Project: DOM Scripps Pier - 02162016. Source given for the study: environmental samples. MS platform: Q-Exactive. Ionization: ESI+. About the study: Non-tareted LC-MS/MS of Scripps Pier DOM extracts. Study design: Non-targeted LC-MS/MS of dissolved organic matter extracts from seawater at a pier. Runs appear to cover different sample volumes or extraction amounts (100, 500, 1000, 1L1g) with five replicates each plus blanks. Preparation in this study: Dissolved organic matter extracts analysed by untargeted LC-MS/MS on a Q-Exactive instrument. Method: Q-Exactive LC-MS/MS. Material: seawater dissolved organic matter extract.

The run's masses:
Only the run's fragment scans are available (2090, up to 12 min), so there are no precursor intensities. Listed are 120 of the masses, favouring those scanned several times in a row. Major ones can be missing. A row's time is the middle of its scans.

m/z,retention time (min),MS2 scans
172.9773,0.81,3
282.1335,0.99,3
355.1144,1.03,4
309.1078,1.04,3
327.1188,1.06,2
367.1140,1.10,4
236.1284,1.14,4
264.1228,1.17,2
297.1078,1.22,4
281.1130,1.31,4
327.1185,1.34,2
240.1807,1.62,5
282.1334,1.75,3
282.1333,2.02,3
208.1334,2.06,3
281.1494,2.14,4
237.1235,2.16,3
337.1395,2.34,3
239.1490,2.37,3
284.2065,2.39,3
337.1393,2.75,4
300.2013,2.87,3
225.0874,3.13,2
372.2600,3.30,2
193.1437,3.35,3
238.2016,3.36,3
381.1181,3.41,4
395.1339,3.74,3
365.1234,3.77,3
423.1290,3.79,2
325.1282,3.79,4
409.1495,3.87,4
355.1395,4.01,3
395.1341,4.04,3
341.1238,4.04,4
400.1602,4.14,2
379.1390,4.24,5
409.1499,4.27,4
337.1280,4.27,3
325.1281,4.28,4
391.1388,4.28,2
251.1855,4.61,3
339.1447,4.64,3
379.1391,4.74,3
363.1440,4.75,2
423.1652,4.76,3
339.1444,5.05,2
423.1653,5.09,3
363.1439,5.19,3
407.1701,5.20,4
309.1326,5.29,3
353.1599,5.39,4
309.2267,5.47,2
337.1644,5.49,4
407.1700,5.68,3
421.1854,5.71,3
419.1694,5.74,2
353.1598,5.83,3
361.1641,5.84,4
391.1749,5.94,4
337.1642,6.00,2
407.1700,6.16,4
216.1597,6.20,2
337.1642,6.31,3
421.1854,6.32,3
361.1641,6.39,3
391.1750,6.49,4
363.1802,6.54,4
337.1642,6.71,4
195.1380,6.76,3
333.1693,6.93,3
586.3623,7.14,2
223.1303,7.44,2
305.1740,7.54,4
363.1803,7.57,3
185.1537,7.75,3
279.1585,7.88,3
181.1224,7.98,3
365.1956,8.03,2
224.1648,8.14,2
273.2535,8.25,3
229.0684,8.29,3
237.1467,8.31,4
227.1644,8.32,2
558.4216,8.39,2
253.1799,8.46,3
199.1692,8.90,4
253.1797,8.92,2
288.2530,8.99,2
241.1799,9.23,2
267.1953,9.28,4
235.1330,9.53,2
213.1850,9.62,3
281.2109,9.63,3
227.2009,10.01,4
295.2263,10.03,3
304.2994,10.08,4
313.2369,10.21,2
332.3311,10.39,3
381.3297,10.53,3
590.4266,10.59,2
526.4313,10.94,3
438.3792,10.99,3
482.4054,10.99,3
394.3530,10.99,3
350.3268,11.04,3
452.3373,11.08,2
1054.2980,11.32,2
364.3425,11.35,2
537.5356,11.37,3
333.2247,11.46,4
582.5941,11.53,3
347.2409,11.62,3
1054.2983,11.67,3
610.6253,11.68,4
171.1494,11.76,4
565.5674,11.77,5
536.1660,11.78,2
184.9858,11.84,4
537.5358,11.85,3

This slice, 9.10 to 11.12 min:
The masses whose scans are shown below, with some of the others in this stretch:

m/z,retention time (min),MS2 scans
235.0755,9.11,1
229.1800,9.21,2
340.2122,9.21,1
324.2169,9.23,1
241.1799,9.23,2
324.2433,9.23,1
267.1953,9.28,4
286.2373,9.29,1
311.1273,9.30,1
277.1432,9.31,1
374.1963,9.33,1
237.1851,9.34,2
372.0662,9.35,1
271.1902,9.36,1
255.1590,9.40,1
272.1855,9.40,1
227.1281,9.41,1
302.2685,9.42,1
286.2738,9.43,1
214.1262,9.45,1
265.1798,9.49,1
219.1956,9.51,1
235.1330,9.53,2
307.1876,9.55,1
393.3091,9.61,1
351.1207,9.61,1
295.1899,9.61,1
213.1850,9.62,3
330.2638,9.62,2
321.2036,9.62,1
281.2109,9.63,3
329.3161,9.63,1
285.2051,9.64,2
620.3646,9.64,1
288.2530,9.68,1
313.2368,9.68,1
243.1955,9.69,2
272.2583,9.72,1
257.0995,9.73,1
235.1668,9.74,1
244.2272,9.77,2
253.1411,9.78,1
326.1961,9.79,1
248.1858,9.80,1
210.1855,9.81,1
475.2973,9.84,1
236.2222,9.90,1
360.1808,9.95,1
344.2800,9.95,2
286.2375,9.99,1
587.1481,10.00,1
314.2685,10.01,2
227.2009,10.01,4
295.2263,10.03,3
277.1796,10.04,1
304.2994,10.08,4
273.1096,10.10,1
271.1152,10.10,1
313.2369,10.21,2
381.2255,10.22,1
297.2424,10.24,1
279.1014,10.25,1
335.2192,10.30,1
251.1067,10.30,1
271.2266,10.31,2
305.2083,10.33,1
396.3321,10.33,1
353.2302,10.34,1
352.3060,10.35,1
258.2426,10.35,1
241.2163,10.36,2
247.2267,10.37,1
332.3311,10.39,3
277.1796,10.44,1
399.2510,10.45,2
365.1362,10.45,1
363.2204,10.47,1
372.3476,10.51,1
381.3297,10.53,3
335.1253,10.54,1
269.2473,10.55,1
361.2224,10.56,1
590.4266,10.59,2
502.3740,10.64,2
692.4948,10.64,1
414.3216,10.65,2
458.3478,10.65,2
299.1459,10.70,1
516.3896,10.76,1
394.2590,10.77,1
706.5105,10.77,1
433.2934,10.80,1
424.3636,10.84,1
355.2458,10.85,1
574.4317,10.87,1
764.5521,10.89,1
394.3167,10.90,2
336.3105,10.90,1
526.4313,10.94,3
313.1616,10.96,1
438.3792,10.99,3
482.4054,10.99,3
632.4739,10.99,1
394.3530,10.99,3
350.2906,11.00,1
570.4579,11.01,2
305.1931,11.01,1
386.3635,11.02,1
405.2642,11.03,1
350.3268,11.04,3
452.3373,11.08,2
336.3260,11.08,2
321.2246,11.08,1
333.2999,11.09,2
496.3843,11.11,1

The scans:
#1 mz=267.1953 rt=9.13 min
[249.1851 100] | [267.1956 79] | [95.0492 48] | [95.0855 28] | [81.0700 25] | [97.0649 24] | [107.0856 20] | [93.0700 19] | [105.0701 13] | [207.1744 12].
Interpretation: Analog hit: FA 18:2;O3 | [M+H-2H2O]+ | delta -26.0157 | -C2H2. Ion formula C16H27O3+. The link is tentative.
Fragment ions:
- 267.1956 precursor
- 249.1851 C16H25O2+ (loss of H2O)
- 107.0856 C8H11+ (loss of C8H16O3)
- 105.0701 C8H9+ (loss of C8H18O3)
- 97.0649 C6H9O+ (loss of C10H18O2)
- 95.0855 C7H11+ (loss of C9H16O3)
- 95.0492 C6H7O+ (loss of C10H20O2)
- 93.0700 C7H9+ (loss of C9H18O3)
- 81.0700 C6H9+ (loss of C10H18O3)

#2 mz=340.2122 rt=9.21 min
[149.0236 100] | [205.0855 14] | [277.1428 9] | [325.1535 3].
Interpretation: Ion C18H30NO5+, likely [M+NH4]+ of C18H26O5; structure open. Likely class: Benzene and substituted derivatives.
Fragment ions:
- 277.1428 C16H21O4+
- 149.0236 C8H5O3+

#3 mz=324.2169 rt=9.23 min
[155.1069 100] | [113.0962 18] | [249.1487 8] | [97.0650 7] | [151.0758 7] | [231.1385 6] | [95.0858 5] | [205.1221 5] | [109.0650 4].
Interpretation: The ion is C18H30NO4+.
Fragment ions:
- 249.1487 C15H21O3+ (loss of C3H9NO)
- 231.1385 C15H19O2+
- 205.1221 C13H17O2+ (loss of C5H13NO2)
- 155.1069 C9H15O2+ (loss of C9H15NO2)
- 151.0758 C9H11O2+ (loss of C9H19NO2)
- 113.0962 C7H13O+
- 97.0650 C6H9O+
- 95.0858 C7H11+

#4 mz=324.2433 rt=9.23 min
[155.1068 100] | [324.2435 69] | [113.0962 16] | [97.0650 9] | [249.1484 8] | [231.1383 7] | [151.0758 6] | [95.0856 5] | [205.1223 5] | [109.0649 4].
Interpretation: Fragments with one fitting formula: 113.0962 C7H13O+, 97.0650 C6H9O+, 95.0856 C7H11+. No confident formula. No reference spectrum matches.

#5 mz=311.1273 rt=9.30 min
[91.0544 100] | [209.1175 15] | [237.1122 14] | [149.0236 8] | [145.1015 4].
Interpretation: Ion formula probably C19H19O4+.
Fragment ions:
- 149.0236 C8H5O3+ (loss of C11H14O)
- 91.0544 C7H7+

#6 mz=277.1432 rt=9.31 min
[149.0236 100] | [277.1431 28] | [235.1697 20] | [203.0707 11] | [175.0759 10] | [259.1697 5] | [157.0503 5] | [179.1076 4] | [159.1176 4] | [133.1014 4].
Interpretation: The ion is C16H21O4+.
Fragment ions:
- 277.1431 precursor
- 203.0707 C12H11O3+ (loss of C4H10O)
- 179.1076 C11H15O2+ (loss of C5H6O2)
- 175.0759 C11H11O2+ (loss of C5H10O2)
- 159.1176 C12H15+ (loss of C4H6O4)
- 157.0503 C7H9O4+ (loss of C9H12)
- 149.0236 C8H5O3+ (loss of C8H16O)
- 133.1014 C10H13+ (loss of C6H8O4)

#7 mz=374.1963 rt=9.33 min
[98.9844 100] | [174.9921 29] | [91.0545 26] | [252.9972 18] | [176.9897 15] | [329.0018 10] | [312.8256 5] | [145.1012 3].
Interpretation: Ion formula probably C21H28NO5+. A better scan would help confirm this. Some main peaks are unassigned, so the spectrum may be mixed.

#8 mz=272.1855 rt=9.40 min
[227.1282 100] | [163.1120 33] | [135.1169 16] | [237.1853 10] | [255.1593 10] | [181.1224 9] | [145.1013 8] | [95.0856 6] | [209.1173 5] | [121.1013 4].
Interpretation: The ion is C14H26NO4+.
Fragment ions:
- 255.1593 C14H23O4+ (loss of NH3)
- 227.1282 C12H19O4+ (loss of C2H7N)
- 209.1173 C12H17O3+
- 181.1224 C11H17O2+ (loss of C3H9NO2)
- 163.1120 C11H15O+
- 145.1013 C11H13+
- 135.1169 C10H15+ (loss of C4H11NO4)
- 121.1013 C9H13+ (loss of C5H13NO4)
- 95.0856 C7H11+ (loss of C7H15NO4)

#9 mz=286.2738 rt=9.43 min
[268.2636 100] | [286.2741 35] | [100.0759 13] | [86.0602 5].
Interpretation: Ion C17H36NO2+, likely [M+H]+ of C17H35NO2; structure open.
Fragment ions:
- 286.2741 precursor
- 268.2636 C17H34NO+ (loss of H2O)
- 100.0759 C5H10NO+ (loss of C12H26O)
- 86.0602 C4H8NO+

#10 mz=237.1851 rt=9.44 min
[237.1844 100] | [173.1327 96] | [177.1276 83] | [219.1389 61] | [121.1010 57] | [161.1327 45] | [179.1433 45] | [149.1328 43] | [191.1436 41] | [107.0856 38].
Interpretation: Ion C15H25O2+, likely [M+H]+ of C15H24O2; structure open.
Fragment ions:
- 237.1844 precursor
- 191.1436 C13H19O+ (loss of C2H6O)
- 179.1433 C12H19O+ (loss of C3H6O)
- 177.1276 C12H17O+ (loss of C3H8O)
- 173.1327 C13H17+
- 161.1327 C12H17+ (loss of C3H8O2)
- 149.1328 C11H17+ (loss of C4H8O2)
- 121.1010 C9H13+ (loss of C6H12O2)
- 107.0856 C8H11+ (loss of C7H14O2)

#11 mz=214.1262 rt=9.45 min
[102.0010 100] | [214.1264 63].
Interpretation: Ion C11H20NOS+, likely [M+H]+ of C11H19NOS; structure open.
Fragment ions:
- 214.1264 precursor
- 102.0010 C3H4NOS+ (loss of C8H16)
Candidates for C11H19NOS [M+H]+, with the chance of each:
- Octhilinone, CCCCCCCCn1sccc1=O (22%)
- none of these (78%)

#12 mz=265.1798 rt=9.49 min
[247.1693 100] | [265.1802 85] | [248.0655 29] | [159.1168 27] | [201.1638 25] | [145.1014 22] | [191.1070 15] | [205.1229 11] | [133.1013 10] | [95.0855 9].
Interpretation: Ion C16H25O3+, likely [M+H]+ of C16H24O3; structure open.
Fragment ions:
- 265.1802 precursor
- 247.1693 C16H23O2+ (loss of H2O)
- 205.1229 C13H17O2+ (loss of C3H8O)
- 201.1638 C15H21+ (loss of CH2O2 + H2O)
- 191.1070 C12H15O2+ (loss of C4H10O)
- 159.1168 C12H15+ (loss of C4H10O3)
- 145.1014 C11H13+ (loss of C5H12O3)
- 133.1013 C10H13+ (loss of C6H12O3)
- 95.0855 C7H11+ (loss of C9H14O3)

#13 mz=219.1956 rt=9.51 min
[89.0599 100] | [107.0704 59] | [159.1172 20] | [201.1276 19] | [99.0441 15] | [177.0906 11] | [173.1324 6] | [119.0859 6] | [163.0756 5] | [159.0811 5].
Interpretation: Ion C12H27O3+, likely [M+H]+ of C12H26O3; structure open.
Fragment ions:
- 107.0704 C4H11O3+ (loss of C8H16)

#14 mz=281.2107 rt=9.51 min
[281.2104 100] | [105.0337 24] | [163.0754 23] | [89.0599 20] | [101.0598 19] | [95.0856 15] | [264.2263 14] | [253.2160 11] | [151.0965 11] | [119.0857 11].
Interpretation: Ion C17H29O3+, likely [M+H]+ of C17H28O3; structure open.
Fragment ions:
- 281.2104 precursor
- 253.2160 C16H29O2+ (loss of CO)
- 119.0857 C9H11+ (loss of C8H18O3)
- 105.0337 C7H5O+
- 101.0598 C5H9O2+ (loss of C12H20O)
- 95.0856 C7H11+ (loss of C10H18O3)

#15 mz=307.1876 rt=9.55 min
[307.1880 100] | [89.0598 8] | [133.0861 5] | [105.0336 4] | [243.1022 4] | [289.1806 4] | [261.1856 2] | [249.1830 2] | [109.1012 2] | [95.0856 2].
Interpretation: The ion is C16H28NaO4+. Another ion of the same compound would help confirm this.
Fragment ions:
- 307.1880 precursor
- 249.1830 C14H26NaO2+ (loss of C2H2O2)
- 109.1012 C8H13+ (loss of C8H15NaO4)
- 105.0336 C7H5O+
- 95.0856 C7H11+

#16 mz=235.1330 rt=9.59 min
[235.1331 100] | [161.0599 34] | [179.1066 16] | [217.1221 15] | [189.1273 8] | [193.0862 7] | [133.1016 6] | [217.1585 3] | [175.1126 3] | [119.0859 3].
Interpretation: The ion is C14H19O3+. A better scan would help confirm this.
Fragment ions:
- 235.1331 precursor
- 217.1221 C14H17O2+ (loss of H2O)
- 193.0862 C11H13O3+ (loss of C3H6)
- 189.1273 C13H17O+ (loss of CH2O2)
- 179.1066 C11H15O2+ (loss of C3H4O)
- 175.1126 C12H15O+ (loss of C2H4O2)
- 161.0599 C10H9O2+ (loss of C4H10O)
- 133.1016 C10H13+ (loss of C4H6O3)
- 119.0859 C9H11+ (loss of C5H8O3)

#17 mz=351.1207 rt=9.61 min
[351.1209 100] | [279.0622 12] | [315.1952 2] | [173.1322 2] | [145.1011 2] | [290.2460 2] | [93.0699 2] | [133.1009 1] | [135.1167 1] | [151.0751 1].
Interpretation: Tentative formulas, best first: C14H24O8P+, score 0.67; C19H20NaO5+, score 0.21. If right, neutral C14H23O8P, [M+H]+. Assuming C14H24O8P+: assigned product ions: 279.0622 C10H16O7P+, 173.1322 C13H17+, 151.0751 C9H11O2+, 145.1011 C11H13+, 135.1167 C10H15+, 133.1009 C10H13+, 93.0699 C7H9+. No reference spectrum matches.

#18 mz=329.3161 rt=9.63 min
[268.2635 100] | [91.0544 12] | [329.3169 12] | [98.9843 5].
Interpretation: [M+H]+ of C19H40N2O2; a weak lead is N,N-dimethyl-3-(tetradecanoylamino)propan-1-amine oxide, CCCCCCCCCCCCCC(=O)NCCC[N+](C)(C)[O-] or something close to it. Likely class: Fatty Acyls.
Fragment ions:
- 329.3169 precursor
- 268.2635 C17H34NO+ (loss of C2H7NO)
- 91.0544 C7H7+

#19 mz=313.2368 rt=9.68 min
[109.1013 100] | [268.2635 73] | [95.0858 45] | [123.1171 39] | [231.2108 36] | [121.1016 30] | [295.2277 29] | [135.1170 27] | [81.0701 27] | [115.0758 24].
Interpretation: The ion is C18H33O4+.
Fragment ions:
- 295.2277 C18H31O3+ (loss of H2O)
- 231.2108 C17H27+
- 135.1170 C10H15+ (loss of C8H18O4)
- 123.1171 C9H15+ (loss of C9H18O4)
- 121.1016 C9H13+ (loss of C9H20O4)
- 115.0758 C6H11O2+ (loss of C12H22O2)
- 109.1013 C8H13+
- 95.0858 C7H11+
- 81.0701 C6H9+

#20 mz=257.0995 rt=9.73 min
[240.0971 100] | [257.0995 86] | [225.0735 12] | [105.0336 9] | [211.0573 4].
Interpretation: Ion C16H17OS+, likely [M+H]+ of C16H16OS; structure open.
Fragment ions:
- 257.0995 precursor
- 240.0971 C16H16S+•
- 225.0735 C15H13S+ (loss of CH4O)
- 211.0573 C14H11S+ (loss of C2H6O)
- 105.0336 C7H5O+ (loss of C9H12S)
Candidates for C16H16OS [M+H]+, with the chance of each:
- 3-ethyl-8-methyl-6H-benzo[c]thiochromene 5-oxide, CCc1ccc2c(c1)S(=O)Cc1cc(C)ccc1-2 (4%)
- 2,9,9-trimethylthioxanthene 10-oxide, Cc1ccc2c(c1)C(C)(C)c1ccccc1S2=O (3%)
- CCc1ccc2c(c1)S(=O)c1cc(CC)ccc1-2 (in silico) (3%)
- none of these (90%)

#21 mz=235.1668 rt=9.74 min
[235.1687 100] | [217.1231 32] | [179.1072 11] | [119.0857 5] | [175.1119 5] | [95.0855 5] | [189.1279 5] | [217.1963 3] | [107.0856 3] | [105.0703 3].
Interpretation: The ion is C13H24NaO2+. Another ion of the same compound would help confirm this.

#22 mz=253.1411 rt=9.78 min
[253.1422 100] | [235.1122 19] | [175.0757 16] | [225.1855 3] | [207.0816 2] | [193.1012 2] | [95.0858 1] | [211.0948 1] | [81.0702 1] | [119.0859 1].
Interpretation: Ion formula probably C12H22NaO4+. A better scan would help confirm this.

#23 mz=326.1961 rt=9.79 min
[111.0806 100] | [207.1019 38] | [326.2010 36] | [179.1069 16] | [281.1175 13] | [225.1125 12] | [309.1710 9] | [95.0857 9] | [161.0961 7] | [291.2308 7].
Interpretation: Ion C17H28NO5+, likely [M+NH4]+ of C17H24O5; structure open.
Fragment ions:
- 309.1710 C17H25O5+ (loss of NH3)
- 225.1125 C12H17O4+ (loss of C5H11NO)
- 207.1019 C12H15O3+ (loss of C5H13NO2)
- 179.1069 C11H15O2+ (loss of C6H13NO3)
- 161.0961 C11H13O+ (loss of C6H15NO4)
- 111.0806 C7H11O+
- 95.0857 C7H11+

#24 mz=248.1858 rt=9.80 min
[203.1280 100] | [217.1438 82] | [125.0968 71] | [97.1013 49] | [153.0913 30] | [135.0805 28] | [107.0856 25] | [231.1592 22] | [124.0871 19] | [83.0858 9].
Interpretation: [M+NH4]+ of C12H22O4; a weak lead is 9-O-ethyl 1-O-methyl nonanedioate, CCOC(=O)CCCCCCCC(=O)OC or something close to it. Likely class: Fatty Acyls.
Fragment ions:
- 231.1592 C12H23O4+ (loss of NH3)
- 217.1438 C11H21O4+ (loss of CH5N)
- 203.1280 C10H19O4+ (loss of C2H7N)
- 153.0913 C9H13O2+
- 135.0805 C9H11O+
- 125.0968 C8H13O+
- 107.0856 C8H11+
- 97.1013 C7H13+ (loss of C5H13NO4)
- 83.0858 C6H11+ (loss of C6H15NO4)
Candidates for C12H22O4 [M+NH4]+, with the chance of each:
- 9-O-ethyl 1-O-methyl nonanedioate, CCOC(=O)CCCCCCCC(=O)OC (22%)
- 10-ethoxy-10-oxodecanoic acid, CCOC(=O)CCCCCCCCC(=O)O (5%)
- none of these (73%)

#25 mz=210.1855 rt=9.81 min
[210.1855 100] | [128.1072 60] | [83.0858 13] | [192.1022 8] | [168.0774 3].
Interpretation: Ion C13H24NO+, likely [M+H]+ of C13H23NO; structure open.
Fragment ions:
- 210.1855 precursor
- 128.1072 C7H14NO+ (loss of C6H10)
- 83.0858 C6H11+ (loss of C7H13NO)

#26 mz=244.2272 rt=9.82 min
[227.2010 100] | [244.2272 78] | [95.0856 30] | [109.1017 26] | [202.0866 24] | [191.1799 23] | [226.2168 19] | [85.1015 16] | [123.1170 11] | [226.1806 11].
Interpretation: Tentatively the lipid NAE 12:0 (C14H29NO2, [M+H]+).
Fragment ions:
- 244.2272 precursor
- 227.2010 C14H27O2+ (loss of NH3)
- 226.2168 C14H28NO+ (loss of H2O)
- 191.1799 C14H23+ (loss of 2 H2O + NH3)
- 123.1170 C9H15+
- 109.1017 C8H13+
- 95.0856 C7H11+
- 85.1015 C6H13+ (loss of C8H17NO2)

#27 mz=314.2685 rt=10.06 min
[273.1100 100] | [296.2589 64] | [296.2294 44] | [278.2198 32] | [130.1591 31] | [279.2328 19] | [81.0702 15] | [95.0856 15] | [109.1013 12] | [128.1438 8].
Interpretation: The ion is C18H36NO3+. Some main peaks are unassigned, so the spectrum may be mixed.

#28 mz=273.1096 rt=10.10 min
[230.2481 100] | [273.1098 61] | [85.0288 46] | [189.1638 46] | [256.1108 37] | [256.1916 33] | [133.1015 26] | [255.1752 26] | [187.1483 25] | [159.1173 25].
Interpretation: Ion formula probably C14H18NaO4+.

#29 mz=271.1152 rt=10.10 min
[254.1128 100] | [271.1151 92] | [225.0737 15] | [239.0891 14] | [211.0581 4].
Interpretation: Neutral losses: CH4O to 239.0891, C2H6O to 225.0737. Tentative formulas, best first: C17H19OS+, score 0.73; C11H20NaO6+, score 0.15. Assuming C17H19OS+: fragment formulas: 239.0891 C16H15S+, 225.0737 C15H13S+. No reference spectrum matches.

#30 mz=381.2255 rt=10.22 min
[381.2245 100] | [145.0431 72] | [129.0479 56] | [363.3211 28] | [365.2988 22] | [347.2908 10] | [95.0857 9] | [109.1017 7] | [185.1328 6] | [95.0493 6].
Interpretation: The ion is C19H34NaO6+. Another ion of the same compound would help confirm this.

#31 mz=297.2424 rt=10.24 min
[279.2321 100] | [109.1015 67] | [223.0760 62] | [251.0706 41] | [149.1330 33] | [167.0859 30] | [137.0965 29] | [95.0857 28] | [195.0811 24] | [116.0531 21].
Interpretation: Ion C18H33O3+, likely [M+H]+ of C18H32O3; structure open.
Fragment ions:
- 279.2321 C18H31O2+ (loss of H2O)
- 149.1330 C11H17+ (loss of C7H16O3)
- 137.0965 C9H13O+ (loss of C9H20O2)
- 109.1015 C8H13+ (loss of C10H20O3)
- 95.0857 C7H11+

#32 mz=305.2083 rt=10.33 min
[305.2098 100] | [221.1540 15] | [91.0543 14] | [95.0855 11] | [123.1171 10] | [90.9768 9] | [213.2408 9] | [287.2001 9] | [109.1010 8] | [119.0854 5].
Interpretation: Fragments with one fitting formula: 123.1171 C9H15+, 109.1010 C8H13+, 95.0855 C7H11+, 91.0543 C7H7+. Commonly read as 91.0543 (benzyl or tropylium), though other structures fit. Tentative formulas, best first: C14H29N2O5+, score 0.17; C17H30NaO3+, score 0.08. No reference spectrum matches.

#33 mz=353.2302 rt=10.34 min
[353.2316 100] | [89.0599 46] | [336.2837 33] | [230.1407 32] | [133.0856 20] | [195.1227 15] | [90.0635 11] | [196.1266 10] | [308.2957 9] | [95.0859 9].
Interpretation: Ion formula probably C18H34NaO5+. Another ion of the same compound would help confirm this.
Fragment ions:
- 353.2316 precursor
- 195.1227 C8H19O5+ (loss of C10H15Na)
- 95.0859 C7H11+

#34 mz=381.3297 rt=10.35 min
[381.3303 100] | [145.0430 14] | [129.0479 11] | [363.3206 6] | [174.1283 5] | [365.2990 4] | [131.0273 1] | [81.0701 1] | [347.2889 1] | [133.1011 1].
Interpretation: Neutral losses: H2O to 363.3206. Fragments with one fitting formula: 174.1283 C12H16N+, 133.1011 C10H13+, 81.0701 C6H9+. No confident formula. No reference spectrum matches.

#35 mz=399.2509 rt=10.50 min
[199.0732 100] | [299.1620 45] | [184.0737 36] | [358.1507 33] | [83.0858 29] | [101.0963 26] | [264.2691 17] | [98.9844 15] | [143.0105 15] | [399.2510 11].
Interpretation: Tentative formulas, best first: C18H40O7P+, score 0.61. If right, neutral C18H39O7P, [M+H]+. Assuming C18H40O7P+: fragment formulas: 299.1620 C12H28O6P+, 199.0732 C6H16O5P+, 143.0105 C2H8O5P+, 101.0963 C6H13O+, 98.9844 H4O4P+, 83.0858 C6H11+. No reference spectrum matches.

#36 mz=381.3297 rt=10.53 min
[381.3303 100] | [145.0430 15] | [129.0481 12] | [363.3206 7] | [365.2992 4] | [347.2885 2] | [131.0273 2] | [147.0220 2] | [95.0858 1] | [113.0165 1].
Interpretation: Neutral losses: H2O to 363.3206. Fragments with one fitting formula: 95.0858 C7H11+. No confident formula. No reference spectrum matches.

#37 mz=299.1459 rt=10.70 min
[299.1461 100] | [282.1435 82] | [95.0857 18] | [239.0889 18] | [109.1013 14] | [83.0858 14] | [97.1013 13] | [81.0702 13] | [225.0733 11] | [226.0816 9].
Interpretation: Ion C19H23OS+, likely [M+H]+ of C19H22OS; structure open.
Fragment ions:
- 299.1461 precursor
- 282.1435 C19H22S+•
- 239.0889 C16H15S+ (loss of C3H8O)
- 226.0816 C15H14S+•
- 225.0733 C15H13S+ (loss of C4H10O)
- 109.1013 C8H13+ (loss of C11H10OS)
- 97.1013 C7H13+
- 95.0857 C7H11+
- 83.0858 C6H11+
- 81.0702 C6H9+

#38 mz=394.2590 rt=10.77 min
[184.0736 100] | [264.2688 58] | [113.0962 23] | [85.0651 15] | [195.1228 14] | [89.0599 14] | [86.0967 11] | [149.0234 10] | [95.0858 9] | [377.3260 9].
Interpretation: Tentative formulas, best first: C22H36NO5+, score 0.77. Assuming C22H36NO5+: assigned product ions: 264.2688 C18H34N+, 195.1228 C8H19O5+, 149.0234 C8H5O3+, 113.0962 C7H13O+, 95.0858 C7H11+, 86.0967 C5H12N+, 85.0651 C5H9O+. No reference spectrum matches.

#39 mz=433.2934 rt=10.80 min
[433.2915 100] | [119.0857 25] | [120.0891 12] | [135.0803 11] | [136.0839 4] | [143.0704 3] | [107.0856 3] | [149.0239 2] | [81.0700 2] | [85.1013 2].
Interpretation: Fragments with one fitting formula: 143.0704 C7H11O3+, 119.0857 C9H11+, 107.0856 C8H11+, 85.1013 C6H13+, 81.0700 C6H9+. No confident formula. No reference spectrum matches.

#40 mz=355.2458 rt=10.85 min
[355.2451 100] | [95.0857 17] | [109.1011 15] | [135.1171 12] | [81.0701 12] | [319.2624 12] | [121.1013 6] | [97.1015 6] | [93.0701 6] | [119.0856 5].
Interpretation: Ion C18H36NaO5+, likely [M+Na]+ of C18H36O5; structure open. Another ion of the same compound would help confirm this.
Fragment ions:
- 355.2451 precursor
- 135.1171 C10H15+
- 121.1013 C9H13+
- 119.0856 C9H11+
- 109.1011 C8H13+
- 97.1015 C7H13+
- 95.0857 C7H11+
- 93.0701 C7H9+
- 81.0701 C6H9+

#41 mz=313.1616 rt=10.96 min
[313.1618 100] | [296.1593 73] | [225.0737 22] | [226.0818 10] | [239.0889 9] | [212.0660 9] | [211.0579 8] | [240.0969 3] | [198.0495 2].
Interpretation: Ion formula probably C20H25OS+.
Fragment ions:
- 313.1618 precursor
- 296.1593 C20H24S+•
- 239.0889 C16H15S+ (loss of C4H10O)
- 226.0818 C15H14S+•
- 225.0737 C15H13S+ (loss of C5H12O)
- 212.0660 C14H12S+•
- 211.0579 C14H11S+ (loss of C6H14O)

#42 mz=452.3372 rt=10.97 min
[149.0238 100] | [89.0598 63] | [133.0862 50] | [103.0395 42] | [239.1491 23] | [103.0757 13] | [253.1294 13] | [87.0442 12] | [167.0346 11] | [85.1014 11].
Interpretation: Ion formula probably C26H46NO5+.
Fragment ions:
- 167.0346 C8H7O4+
- 149.0238 C8H5O3+
- 103.0757 C5H11O2+
- 103.0395 C4H7O3+
- 87.0442 C4H7O2+
- 85.1014 C6H13+

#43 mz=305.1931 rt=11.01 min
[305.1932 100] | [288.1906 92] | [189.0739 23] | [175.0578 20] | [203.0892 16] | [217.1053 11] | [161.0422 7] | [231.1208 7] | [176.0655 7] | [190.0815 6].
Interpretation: Tentative formulas, best first: C19H29OS+, score 0.35. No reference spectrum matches.

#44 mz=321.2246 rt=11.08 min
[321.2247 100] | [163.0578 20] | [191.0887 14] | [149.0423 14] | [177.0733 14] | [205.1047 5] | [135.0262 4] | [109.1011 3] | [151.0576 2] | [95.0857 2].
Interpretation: Tentative formulas, best first: C20H33OS+, score 0.81. Assuming C20H33OS+: peaks explained: 205.1047 C13H17S+, 191.0887 C12H15S+, 177.0733 C11H13S+, 163.0578 C10H11S+, 151.0576 C9H11S+, 149.0423 C9H9S+, 135.0262 C8H7S+, 109.1011 C8H13+, 95.0857 C7H11+. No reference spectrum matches.

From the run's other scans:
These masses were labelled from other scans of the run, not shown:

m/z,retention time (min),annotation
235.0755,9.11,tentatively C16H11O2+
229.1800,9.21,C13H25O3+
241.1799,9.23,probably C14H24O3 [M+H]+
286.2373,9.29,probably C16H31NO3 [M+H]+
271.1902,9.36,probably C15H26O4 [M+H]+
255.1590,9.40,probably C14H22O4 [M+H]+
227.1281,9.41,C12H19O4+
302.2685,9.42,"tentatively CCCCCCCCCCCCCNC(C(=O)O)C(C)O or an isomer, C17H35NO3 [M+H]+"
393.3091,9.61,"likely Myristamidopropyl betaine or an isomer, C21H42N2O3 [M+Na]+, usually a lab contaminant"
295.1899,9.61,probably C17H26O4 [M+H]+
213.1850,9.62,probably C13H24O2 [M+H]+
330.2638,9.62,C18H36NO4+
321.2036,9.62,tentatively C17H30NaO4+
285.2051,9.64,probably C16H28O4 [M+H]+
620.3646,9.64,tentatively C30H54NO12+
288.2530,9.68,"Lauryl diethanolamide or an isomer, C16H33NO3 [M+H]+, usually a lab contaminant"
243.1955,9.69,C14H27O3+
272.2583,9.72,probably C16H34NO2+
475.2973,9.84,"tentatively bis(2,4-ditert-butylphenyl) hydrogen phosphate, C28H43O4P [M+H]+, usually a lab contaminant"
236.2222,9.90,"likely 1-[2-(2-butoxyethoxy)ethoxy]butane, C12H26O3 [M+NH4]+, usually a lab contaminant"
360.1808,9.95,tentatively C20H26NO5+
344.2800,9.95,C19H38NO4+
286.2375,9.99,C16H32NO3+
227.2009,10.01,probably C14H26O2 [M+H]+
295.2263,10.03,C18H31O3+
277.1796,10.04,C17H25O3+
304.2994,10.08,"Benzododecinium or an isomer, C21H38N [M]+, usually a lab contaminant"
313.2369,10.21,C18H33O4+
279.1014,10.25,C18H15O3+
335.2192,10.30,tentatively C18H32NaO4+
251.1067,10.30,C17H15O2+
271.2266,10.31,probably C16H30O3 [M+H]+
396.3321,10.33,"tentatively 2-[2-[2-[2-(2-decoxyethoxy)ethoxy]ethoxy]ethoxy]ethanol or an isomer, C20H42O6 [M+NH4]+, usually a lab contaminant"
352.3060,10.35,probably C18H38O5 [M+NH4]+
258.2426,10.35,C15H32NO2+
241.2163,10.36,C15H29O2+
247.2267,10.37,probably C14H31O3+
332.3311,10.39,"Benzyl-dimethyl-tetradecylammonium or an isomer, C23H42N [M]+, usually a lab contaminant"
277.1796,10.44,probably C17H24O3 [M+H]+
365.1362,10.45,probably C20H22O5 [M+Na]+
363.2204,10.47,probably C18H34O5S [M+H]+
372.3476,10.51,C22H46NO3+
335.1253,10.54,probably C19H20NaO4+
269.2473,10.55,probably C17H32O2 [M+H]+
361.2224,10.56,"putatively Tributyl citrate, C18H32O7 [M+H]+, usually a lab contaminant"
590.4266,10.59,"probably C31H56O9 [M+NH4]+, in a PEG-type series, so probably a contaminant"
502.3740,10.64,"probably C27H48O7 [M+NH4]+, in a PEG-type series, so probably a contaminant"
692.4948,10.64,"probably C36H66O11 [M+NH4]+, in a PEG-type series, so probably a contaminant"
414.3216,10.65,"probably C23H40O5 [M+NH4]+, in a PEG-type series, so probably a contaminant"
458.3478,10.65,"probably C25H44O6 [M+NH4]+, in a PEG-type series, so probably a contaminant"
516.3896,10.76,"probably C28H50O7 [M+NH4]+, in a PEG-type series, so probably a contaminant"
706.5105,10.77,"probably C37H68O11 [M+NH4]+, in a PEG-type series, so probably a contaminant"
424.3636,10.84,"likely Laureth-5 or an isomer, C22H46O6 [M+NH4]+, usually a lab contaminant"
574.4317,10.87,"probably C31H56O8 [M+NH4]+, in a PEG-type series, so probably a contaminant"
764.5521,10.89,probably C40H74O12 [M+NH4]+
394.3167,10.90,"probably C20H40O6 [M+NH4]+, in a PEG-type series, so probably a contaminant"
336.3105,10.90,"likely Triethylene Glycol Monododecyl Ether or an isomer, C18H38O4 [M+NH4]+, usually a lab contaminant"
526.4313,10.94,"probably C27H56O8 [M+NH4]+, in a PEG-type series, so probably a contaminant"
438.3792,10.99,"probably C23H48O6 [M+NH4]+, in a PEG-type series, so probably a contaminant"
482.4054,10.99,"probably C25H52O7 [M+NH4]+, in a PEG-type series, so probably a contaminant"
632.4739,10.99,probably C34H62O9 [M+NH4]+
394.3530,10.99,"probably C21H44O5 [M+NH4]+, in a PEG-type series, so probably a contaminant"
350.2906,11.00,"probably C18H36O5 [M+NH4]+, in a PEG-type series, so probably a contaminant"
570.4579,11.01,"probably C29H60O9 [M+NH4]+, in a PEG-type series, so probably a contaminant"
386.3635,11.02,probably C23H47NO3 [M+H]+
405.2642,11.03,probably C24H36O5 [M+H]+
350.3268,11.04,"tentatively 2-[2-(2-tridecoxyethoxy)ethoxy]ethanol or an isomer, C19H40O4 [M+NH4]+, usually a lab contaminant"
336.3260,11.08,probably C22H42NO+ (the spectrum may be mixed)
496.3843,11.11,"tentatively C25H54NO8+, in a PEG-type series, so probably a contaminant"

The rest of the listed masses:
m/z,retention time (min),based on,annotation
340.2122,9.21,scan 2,probably C18H26O5 [M+NH4]+
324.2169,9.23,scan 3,C18H30NO4+
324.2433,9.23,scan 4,unknown
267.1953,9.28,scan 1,C16H27O3+
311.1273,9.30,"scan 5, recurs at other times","tentatively C19H19O4+ (perhaps background, or a peak's tail)"
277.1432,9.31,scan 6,C16H21O4+
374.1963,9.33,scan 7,tentatively C21H28NO5+ (the spectrum may be mixed)
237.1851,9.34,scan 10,probably C15H24O2 [M+H]+
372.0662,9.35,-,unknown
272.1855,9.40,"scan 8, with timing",probably [M+NH4]+ of the molecule that gives 255.1590 (C14H22O4)
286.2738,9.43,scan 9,probably C17H35NO2 [M+H]+
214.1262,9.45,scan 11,probably C11H19NOS [M+H]+
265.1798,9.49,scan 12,probably C16H24O3 [M+H]+
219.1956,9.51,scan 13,probably C12H26O3 [M+H]+
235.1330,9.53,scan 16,probably C14H19O3+
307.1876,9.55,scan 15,probably C16H28NaO4+
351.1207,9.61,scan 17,unknown
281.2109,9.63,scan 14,probably C17H28O3 [M+H]+
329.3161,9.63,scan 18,"tentatively N,N-dimethyl-3-(tetradecanoylamino)propan-1-amine oxide or an isomer, C19H40N2O2 [M+H]+, usually a lab contaminant"
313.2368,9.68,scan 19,C18H33O4+
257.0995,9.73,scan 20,probably C16H16OS [M+H]+
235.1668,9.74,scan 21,probably C13H24NaO2+
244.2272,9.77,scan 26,"tentatively NAE 12:0, C14H29NO2 [M+H]+"
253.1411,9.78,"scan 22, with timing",probably [M+Na]+ of the molecule that gives 248.1858 (tentatively 9-O-ethyl 1-O-methyl nonanedioate or an isomer)
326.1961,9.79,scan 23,probably C17H24O5 [M+NH4]+
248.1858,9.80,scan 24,"tentatively 9-O-ethyl 1-O-methyl nonanedioate or an isomer, C12H22O4 [M+NH4]+"
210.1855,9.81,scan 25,probably C13H23NO [M+H]+
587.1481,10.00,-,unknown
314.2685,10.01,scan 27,probably C18H36NO3+ (the spectrum may be mixed)
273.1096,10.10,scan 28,tentatively C14H18NaO4+
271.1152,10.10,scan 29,unknown
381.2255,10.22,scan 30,probably C19H34NaO6+
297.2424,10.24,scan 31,probably C18H32O3 [M+H]+
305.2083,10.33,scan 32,unknown
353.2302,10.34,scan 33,tentatively C18H34NaO5+
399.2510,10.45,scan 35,unknown
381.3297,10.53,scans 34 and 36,unknown
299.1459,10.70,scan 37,probably C19H22OS [M+H]+
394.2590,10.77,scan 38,unknown
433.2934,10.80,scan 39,unknown
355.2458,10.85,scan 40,probably C18H36O5 [M+Na]+
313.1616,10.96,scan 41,tentatively C20H25OS+
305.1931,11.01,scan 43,unknown
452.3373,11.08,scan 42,tentatively C26H46NO5+
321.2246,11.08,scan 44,unknown
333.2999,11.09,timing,"probably [M+H]+ of the molecule that gives 350.3268 (tentatively 2-[2-(2-tridecoxyethoxy)ethoxy]ethanol or an isomer), usually a lab contaminant"

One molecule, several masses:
- At 9.40 min, 2 masses probably come from one molecule, C14H22O4: 255.1590 [M+H]+ and 272.1855 [M+NH4]+.
- At 9.80 min, 2 masses probably come from one molecule, tentatively 9-O-ethyl 1-O-methyl nonanedioate or an isomer (C12H22O4): 248.1858 [M+NH4]+ and 253.1411 [M+Na]+.
- At 11.04 min, 2 masses probably come from one molecule, tentatively 2-[2-(2-tridecoxyethoxy)ethoxy]ethanol or an isomer (C19H40O4), usually a lab contaminant: 350.3268 [M+NH4]+ and 333.2999 [M+H]+.